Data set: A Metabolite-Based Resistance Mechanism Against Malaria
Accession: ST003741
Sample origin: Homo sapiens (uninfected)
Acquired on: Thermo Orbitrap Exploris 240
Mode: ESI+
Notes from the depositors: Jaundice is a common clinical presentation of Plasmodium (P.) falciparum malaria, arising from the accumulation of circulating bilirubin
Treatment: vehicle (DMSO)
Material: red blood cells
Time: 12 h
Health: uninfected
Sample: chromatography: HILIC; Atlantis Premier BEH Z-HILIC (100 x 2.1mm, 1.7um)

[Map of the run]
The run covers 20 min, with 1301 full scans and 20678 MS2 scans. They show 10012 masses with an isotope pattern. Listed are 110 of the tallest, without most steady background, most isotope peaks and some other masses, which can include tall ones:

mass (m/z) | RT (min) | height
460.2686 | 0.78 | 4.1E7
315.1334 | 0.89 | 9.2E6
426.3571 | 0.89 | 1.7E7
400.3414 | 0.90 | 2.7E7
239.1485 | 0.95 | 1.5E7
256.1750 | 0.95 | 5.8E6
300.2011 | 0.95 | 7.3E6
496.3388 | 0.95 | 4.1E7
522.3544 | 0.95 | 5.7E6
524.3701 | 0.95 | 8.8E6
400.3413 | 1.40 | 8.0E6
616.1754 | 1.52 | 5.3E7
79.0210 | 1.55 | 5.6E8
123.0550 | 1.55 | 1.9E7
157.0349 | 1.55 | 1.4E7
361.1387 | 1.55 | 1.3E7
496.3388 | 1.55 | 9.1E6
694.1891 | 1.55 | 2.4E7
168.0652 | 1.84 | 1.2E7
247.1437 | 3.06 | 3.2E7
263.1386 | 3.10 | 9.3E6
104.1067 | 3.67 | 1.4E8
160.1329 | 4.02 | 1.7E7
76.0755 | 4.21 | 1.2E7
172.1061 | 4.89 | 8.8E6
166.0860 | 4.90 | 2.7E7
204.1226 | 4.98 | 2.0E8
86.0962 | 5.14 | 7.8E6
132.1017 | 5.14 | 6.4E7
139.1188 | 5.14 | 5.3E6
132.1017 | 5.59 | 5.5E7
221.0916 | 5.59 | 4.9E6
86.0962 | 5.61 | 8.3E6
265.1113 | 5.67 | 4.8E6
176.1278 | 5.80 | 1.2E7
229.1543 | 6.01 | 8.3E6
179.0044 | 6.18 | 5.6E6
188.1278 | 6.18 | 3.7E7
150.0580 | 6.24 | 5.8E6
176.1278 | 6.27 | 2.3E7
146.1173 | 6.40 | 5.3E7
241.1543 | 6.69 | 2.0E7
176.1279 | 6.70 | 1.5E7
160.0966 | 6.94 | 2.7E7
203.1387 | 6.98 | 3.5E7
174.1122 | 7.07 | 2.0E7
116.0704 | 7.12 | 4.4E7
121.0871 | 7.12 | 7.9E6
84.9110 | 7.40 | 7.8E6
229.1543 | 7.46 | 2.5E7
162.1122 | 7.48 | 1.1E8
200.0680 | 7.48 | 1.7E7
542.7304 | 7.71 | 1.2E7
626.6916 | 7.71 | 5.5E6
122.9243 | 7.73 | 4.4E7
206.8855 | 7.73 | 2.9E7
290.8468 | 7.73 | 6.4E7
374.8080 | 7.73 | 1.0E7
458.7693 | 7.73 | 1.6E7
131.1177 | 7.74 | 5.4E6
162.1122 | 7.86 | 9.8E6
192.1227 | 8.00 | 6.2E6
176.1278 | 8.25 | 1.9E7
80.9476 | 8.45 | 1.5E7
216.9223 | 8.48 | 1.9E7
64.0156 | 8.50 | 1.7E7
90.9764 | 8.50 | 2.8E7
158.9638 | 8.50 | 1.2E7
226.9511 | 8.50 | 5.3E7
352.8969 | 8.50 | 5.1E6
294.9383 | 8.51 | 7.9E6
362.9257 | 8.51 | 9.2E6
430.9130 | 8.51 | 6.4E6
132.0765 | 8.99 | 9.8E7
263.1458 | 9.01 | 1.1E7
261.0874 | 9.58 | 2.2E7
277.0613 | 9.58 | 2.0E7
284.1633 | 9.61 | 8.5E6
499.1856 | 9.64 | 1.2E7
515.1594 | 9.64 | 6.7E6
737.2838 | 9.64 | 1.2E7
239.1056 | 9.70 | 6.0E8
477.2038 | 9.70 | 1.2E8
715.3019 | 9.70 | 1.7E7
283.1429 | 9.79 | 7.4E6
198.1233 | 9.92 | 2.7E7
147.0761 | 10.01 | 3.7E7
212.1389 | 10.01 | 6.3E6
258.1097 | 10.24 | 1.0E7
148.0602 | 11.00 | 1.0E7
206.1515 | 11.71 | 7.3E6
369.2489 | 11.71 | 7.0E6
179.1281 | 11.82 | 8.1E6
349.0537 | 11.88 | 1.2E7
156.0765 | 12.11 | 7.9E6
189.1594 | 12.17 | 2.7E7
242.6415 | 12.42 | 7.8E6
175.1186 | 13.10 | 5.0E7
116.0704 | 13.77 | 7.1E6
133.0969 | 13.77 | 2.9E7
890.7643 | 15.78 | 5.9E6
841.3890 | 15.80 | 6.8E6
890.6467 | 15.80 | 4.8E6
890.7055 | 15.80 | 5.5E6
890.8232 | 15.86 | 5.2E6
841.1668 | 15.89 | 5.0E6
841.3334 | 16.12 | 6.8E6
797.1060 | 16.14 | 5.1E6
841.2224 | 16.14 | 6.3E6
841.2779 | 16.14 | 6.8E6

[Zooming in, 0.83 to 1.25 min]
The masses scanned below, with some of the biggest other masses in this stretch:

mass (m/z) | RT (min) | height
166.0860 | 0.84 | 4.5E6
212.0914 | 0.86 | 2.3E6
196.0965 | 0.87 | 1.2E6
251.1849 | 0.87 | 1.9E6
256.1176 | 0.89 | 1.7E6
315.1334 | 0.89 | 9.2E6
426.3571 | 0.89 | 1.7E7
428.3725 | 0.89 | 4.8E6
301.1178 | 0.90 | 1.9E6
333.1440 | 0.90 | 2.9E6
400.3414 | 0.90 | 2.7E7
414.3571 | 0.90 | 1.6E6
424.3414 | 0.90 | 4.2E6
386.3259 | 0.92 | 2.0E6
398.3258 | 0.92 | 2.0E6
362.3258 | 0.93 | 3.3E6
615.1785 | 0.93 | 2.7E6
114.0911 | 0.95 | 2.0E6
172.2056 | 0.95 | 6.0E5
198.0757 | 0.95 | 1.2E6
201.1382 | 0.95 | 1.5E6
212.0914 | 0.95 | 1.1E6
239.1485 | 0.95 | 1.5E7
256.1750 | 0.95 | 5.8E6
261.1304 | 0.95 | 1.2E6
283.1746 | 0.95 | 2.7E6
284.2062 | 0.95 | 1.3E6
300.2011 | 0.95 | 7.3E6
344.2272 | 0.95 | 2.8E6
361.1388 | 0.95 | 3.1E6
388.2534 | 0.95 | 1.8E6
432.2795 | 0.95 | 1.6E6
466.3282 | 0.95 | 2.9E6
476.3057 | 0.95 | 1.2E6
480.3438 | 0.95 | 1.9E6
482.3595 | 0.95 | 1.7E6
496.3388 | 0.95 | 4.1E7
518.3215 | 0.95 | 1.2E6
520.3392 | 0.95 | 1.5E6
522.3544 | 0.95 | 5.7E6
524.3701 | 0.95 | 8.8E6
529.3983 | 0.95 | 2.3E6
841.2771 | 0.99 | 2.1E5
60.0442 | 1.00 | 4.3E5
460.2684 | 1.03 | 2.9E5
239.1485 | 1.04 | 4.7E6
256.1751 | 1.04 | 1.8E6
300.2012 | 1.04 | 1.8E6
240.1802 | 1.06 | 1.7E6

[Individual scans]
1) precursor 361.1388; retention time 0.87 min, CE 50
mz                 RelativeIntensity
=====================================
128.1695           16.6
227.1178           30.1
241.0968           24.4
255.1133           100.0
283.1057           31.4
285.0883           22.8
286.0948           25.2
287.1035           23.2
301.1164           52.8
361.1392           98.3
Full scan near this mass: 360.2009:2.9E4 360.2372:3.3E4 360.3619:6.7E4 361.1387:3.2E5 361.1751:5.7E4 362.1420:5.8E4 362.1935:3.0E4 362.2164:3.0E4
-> C18H21N2O6+; most likely C18H20N2O6 as [M+H]+. No structure assigned. Confidence 0.79.
Peak assignments:
361.1392 precursor
286.0948 C15H14N2O4+•
283.1057 C13H17NO6+•
255.1133 C15H15N2O2+
241.0968 C14H13N2O2+
227.1178 C14H15N2O+

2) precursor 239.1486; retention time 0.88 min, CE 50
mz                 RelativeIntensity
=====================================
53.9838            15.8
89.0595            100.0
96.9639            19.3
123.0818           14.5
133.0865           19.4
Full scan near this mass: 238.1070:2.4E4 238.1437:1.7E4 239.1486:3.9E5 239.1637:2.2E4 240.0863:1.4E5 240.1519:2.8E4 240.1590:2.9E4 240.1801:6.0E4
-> Tentatively pentaethylene glycol, OCCOCCOCCOCCOCCO (C10H22O6, [M+H]+). Confidence 0.64.
Peak assignments:
133.0865 C6H13O3+
89.0595 C4H9O2+
Structure candidates for C10H22O6 [M+H]+, most likely first:
pentaethylene glycol, OCCOCCOCCOCCOCCO (0.64)
none of these (0.36)

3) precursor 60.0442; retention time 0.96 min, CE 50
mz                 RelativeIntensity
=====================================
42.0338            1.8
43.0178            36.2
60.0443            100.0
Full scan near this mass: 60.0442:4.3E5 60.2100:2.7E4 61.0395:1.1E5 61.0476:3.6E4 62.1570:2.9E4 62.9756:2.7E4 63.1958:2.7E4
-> Composition C2H6NO+; not identified further. Confidence 1.00. Likely class: Carboximidic acids and derivatives. May be an in-source fragment.
Peak assignments:
60.0443 precursor
43.0178 C2H3O+
42.0338 C2H4N+

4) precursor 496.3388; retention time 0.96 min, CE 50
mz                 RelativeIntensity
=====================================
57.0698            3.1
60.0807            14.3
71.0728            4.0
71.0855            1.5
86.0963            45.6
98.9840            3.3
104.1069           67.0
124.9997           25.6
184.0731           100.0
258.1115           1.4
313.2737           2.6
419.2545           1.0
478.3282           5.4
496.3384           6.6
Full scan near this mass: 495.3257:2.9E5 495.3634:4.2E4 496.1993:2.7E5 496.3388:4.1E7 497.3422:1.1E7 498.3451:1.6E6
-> Level 3: LPC 16:0 | C24H50NO7P | [M+H]+.
Peak assignments:
496.3384 precursor
478.3282 C24H49NO6P+
184.0731 C5H15NO4P+
124.9997 C2H6O4P+
104.1069 C5H14NO+
86.0963 C5H12N+
60.0807 C3H10N+

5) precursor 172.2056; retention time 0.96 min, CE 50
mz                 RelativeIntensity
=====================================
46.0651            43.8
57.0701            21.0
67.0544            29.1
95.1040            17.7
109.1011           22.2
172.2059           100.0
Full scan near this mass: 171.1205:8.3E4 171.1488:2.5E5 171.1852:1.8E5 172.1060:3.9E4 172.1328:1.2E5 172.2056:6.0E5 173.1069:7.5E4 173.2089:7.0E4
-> Best ion formula, uncertain: C11H26N+.

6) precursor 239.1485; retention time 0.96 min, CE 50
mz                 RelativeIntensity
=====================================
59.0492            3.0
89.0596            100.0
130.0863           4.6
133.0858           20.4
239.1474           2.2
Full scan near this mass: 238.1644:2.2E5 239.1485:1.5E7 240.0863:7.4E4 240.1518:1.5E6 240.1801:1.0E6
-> Tentatively pentaethylene glycol, OCCOCCOCCOCCOCCO (C10H22O6, [M+H]+). Confidence 0.59.
Peak assignments:
239.1474 precursor
133.0858 C6H13O3+
89.0596 C4H9O2+
Structure candidates for C10H22O6 [M+H]+, most likely first:
pentaethylene glycol, OCCOCCOCCOCCOCCO (0.59)
none of these (0.41)

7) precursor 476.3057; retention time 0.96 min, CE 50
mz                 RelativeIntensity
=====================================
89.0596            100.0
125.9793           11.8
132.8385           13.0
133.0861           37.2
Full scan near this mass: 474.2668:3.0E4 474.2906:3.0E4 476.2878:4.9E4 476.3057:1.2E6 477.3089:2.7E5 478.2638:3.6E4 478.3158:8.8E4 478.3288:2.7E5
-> [M+NH4]+ of C20H42O11, probably decaethylene glycol, OCCOCCOCCOCCOCCOCCOCCOCCOCCOCCO. Confidence 0.83. Likely class: Organooxygen compounds.
Peak assignments:
133.0861 C6H13O3+
89.0596 C4H9O2+
Structure candidates for C20H42O11 [M+NH4]+, most likely first:
decaethylene glycol, OCCOCCOCCOCCOCCOCCOCCOCCOCCOCCO (0.83)
none of these (0.17)

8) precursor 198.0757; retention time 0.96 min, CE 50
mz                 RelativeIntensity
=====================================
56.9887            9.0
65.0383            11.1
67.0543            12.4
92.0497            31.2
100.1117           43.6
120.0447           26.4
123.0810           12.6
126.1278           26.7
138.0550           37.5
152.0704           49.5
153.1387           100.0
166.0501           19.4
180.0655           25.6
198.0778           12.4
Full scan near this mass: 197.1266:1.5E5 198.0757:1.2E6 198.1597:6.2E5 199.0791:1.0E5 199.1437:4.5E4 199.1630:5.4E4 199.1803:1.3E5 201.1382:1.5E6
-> C9H12NO4+; most likely C9H11NO4 as [M+H]+. No structure assigned. Confidence 0.87.
Peak assignments:
198.0778 precursor
180.0655 C9H10NO3+
166.0501 C8H8NO3+
152.0704 C8H10NO2+
138.0550 C7H8NO2+
123.0810 C8H11O+
120.0447 C7H6NO+
92.0497 C6H6N+
67.0543 C5H7+
65.0383 C5H5+

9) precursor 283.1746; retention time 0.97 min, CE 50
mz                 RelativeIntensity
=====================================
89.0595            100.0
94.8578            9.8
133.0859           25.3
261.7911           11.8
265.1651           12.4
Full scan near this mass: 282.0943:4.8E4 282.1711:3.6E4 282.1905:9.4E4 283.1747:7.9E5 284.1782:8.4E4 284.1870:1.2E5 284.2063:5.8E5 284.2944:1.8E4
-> Tentatively Hexaethylene glycol, OCCOCCOCCOCCOCCOCCO (C12H26O7, [M+H]+). Confidence 0.60.
Peak assignments:
265.1651 C12H25O6+
133.0859 C6H13O3+
89.0595 C4H9O2+
Structure candidates for C12H26O7 [M+H]+, most likely first:
Hexaethylene glycol, OCCOCCOCCOCCOCCOCCO (0.60)
none of these (0.40)

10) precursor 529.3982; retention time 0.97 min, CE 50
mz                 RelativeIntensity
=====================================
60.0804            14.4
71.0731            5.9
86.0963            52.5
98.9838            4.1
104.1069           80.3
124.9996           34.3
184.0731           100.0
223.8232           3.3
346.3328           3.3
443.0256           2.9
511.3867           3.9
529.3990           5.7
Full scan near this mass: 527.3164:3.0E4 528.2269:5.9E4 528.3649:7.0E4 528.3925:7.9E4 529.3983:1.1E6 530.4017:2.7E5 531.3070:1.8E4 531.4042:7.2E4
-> Tentative formulas, best first: C25H58N2O7P+, score 0.50. Fragments with one fitting formula: 104.1069 C5H14NO+, 86.0963 C5H12N+, 60.0804 C3H10N+.

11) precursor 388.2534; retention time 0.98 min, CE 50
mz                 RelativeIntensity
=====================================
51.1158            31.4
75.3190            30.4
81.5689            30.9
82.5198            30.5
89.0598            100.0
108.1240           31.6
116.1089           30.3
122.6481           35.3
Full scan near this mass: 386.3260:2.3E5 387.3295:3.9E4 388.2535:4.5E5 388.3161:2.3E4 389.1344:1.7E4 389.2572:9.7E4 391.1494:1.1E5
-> [M+NH4]+ of C16H34O9, probably Octaethylene glycol, OCCOCCOCCOCCOCCOCCOCCOCCO. Much of the strong signal is not assigned to this ion.

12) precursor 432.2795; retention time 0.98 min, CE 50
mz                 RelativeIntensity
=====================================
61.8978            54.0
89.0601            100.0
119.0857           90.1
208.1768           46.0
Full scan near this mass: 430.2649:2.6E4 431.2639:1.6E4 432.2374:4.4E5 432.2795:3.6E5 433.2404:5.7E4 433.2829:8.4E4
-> Composition C18H42NO10+; not identified further. A better scan would help confirm this. Confidence 0.91. The spectrum may be mixed.
Peak assignments:
119.0857 C9H11+
89.0601 C4H9O2+

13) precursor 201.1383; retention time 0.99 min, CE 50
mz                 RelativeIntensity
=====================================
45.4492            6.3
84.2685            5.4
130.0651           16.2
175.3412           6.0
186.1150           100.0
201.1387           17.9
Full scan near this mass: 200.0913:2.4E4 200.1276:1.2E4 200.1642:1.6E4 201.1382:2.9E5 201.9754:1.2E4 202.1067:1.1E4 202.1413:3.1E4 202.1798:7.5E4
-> C13H17N2+; most likely C13H16N2 as [M+H]+. No structure assigned. Confidence 0.89.
Peak assignments:
201.1387 precursor
186.1150 C12H14N2+•
130.0651 C9H8N+

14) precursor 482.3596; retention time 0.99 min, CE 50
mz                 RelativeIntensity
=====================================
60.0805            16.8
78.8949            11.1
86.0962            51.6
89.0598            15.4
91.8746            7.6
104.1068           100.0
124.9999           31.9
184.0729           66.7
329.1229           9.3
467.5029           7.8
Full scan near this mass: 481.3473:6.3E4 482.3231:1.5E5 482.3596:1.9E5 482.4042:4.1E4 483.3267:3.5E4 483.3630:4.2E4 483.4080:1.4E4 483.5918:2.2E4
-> C24H53NO6P+; most likely C24H52NO6P as [M+H]+. No structure assigned. Confidence 0.95. The spectrum may be mixed.
Peak assignments:
184.0729 C5H15NO4P+
124.9999 C2H6O4P+
104.1068 C5H14NO+
86.0962 C5H12N+
60.0805 C3H10N+

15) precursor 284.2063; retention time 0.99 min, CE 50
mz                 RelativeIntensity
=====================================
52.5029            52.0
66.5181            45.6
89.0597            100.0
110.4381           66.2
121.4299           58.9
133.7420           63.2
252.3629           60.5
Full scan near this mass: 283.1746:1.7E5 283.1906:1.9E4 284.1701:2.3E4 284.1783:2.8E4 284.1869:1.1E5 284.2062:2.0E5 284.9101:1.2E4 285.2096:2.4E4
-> Composition C12H30NO6+; not identified further. A better scan would help confirm this. Much of the strong signal is not assigned to this ion.

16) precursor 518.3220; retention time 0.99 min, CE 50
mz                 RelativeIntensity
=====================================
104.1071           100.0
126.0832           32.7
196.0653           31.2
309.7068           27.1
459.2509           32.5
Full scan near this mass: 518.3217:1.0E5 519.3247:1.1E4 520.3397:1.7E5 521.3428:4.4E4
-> Elutes with scan 4, and together they fit one molecule, C24H50NO7P, as [M+H]+ there and [M+Na]+ here. Likely the lipid LPC 16:0 (C24H50NO7P, [M+Na]+). Another ion of the same compound would help confirm this. Confidence 0.82.
Peak assignments:
104.1071 C5H14NO+

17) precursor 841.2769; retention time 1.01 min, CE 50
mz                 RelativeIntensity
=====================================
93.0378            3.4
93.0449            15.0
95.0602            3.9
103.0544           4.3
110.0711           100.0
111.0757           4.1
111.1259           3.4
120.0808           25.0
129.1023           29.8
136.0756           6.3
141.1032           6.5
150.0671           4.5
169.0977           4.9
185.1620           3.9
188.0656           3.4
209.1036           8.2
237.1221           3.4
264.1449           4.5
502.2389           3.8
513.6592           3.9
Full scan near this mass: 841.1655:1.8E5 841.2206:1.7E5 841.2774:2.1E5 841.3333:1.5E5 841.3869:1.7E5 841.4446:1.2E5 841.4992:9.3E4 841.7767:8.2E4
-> Fragments with one fitting formula: 136.0756 C8H10NO+, 129.1023 C6H13N2O+, 120.0808 C8H10N+, 110.0711 C5H8N3+, 93.0449 C5H5N2+. The spectrum may be mixed.

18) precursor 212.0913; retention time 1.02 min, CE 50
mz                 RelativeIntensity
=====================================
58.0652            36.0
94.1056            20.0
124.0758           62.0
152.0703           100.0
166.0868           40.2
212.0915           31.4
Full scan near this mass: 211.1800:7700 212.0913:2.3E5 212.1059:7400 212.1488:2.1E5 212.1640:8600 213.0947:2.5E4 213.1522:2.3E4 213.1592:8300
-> C10H14NO4+; most likely C10H13NO4 as [M+H]+. No structure assigned. Confidence 0.74. The spectrum may be mixed.
Peak assignments:
212.0915 precursor
166.0868 C9H12NO2+
152.0703 C8H10NO2+
124.0758 C7H10NO+
58.0652 C3H8N+

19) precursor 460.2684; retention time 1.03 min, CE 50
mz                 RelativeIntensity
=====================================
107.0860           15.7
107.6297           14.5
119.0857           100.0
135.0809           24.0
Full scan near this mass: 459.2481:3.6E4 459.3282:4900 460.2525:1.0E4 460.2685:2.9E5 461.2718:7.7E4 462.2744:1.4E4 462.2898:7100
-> Best ion formula, uncertain: C26H38NO6+. A better scan would help confirm this. Confidence 0.70.
Peak assignments:
135.0809 C9H11O+
119.0857 C9H11+
107.0860 C8H11+

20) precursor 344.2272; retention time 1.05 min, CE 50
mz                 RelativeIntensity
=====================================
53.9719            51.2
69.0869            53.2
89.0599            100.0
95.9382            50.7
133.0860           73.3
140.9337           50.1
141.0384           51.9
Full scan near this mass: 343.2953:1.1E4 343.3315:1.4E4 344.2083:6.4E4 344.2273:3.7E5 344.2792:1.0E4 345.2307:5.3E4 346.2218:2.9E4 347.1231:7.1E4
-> Tentatively heptaethylene glycol, OCCOCCOCCOCCOCCOCCOCCO (C14H30O8, [M+NH4]+). Confidence 0.69.
Peak assignments:
141.0384 C3H9O6+
133.0860 C6H13O3+
89.0599 C4H9O2+
Structure candidates for C14H30O8 [M+NH4]+, most likely first:
heptaethylene glycol, OCCOCCOCCOCCOCCOCCOCCO (0.69)
none of these (0.31)

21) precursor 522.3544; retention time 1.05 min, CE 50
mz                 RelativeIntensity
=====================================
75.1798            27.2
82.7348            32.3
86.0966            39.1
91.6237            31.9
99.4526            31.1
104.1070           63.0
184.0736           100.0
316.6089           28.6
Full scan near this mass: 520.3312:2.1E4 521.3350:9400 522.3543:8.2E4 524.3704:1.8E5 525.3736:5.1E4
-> Composition C26H53NO7P+; not identified further. Confidence 1.00. Likely class: Glycerophospholipids.
Peak assignments:
184.0736 C5H15NO4P+
104.1070 C5H14NO+
86.0966 C5H12N+

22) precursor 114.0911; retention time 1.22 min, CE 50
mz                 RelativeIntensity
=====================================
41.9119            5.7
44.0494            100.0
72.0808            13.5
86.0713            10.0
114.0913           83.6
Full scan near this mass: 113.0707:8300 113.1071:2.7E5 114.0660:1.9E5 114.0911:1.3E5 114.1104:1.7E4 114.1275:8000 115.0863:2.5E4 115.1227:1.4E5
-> Composition C6H12NO+; not identified further. Confidence 0.99.
Peak assignments:
114.0913 precursor
72.0808 C4H10N+
44.0494 C2H6N+

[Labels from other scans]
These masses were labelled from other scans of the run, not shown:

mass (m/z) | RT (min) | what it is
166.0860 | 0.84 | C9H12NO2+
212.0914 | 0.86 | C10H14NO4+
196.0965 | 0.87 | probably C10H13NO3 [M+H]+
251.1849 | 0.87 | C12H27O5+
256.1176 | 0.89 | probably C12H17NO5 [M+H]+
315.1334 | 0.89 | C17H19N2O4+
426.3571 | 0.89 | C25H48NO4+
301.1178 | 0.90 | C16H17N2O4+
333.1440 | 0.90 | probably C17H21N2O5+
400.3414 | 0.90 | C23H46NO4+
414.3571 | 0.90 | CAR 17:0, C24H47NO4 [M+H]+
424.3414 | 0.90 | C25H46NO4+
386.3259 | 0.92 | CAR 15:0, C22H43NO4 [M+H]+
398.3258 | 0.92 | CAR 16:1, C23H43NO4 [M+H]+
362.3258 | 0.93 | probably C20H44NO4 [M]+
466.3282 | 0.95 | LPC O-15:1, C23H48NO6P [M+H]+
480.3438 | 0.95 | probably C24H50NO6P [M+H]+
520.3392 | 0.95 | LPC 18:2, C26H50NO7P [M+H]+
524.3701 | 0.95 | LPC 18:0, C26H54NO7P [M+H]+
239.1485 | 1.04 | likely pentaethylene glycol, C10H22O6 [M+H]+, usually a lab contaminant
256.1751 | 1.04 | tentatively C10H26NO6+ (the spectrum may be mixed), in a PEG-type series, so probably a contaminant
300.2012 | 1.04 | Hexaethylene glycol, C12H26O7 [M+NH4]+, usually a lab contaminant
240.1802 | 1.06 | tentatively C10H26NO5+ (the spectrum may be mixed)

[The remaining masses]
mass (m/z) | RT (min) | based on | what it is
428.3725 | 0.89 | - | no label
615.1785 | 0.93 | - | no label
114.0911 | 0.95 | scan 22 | C6H12NO+
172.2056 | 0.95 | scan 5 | tentatively C11H26N+
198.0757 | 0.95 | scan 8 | probably C9H11NO4 [M+H]+
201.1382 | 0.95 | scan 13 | probably C13H16N2 [M+H]+
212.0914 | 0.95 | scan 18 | probably C10H13NO4 [M+H]+ (the spectrum may be mixed)
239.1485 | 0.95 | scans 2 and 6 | tentatively pentaethylene glycol, C10H22O6 [M+H]+, usually a lab contaminant
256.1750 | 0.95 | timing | probably [M+NH4]+ of the molecule that gives 239.1485 (tentatively pentaethylene glycol), usually a lab contaminant
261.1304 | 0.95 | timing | probably [M+Na]+ of the molecule that gives 239.1485 (tentatively pentaethylene glycol), usually a lab contaminant
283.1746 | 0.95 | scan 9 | tentatively Hexaethylene glycol, C12H26O7 [M+H]+, usually a lab contaminant
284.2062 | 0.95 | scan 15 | probably C12H30NO6+ (the spectrum may be mixed)
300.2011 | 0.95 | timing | probably [M+NH4]+ of the molecule that gives 283.1746 (tentatively Hexaethylene glycol), usually a lab contaminant
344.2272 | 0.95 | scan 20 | tentatively heptaethylene glycol, C14H30O8 [M+NH4]+, usually a lab contaminant
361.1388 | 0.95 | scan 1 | probably C18H20N2O6 [M+H]+
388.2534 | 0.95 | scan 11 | likely Octaethylene glycol, C16H34O9 [M+NH4]+ (the spectrum may be mixed), usually a lab contaminant
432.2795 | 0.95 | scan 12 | probably C18H42NO10+ (the spectrum may be mixed), in a PEG-type series, so probably a contaminant
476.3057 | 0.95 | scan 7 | likely decaethylene glycol, C20H42O11 [M+NH4]+, usually a lab contaminant
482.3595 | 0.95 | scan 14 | probably C24H52NO6P [M+H]+ (the spectrum may be mixed)
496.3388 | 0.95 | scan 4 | LPC 16:0, C24H50NO7P [M+H]+
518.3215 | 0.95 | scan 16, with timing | probably [M+Na]+ of the molecule that gives 496.3388 (LPC 16:0)
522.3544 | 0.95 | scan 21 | C26H53NO7P+
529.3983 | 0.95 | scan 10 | no label
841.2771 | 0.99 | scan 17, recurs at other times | no label (perhaps background, or a peak's tail)
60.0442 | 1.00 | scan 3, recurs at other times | C2H6NO+ (perhaps background, or a peak's tail)
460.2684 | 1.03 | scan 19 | tentatively C26H38NO6+

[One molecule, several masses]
- At 0.95 min, 2 masses probably come from one molecule, LPC 16:0 (C24H50NO7P): 496.3388 [M+H]+ and 518.3215 [M+Na]+.
- At 0.95 min, 3 masses probably come from one molecule, tentatively pentaethylene glycol (C10H22O6), usually a lab contaminant: 239.1485 [M+H]+, 261.1304 [M+Na]+ and 256.1750 [M+NH4]+.
- At 0.95 min, 2 masses probably come from one molecule, tentatively Hexaethylene glycol (C12H26O7), usually a lab contaminant: 283.1746 [M+H]+ and 300.2011 [M+NH4]+.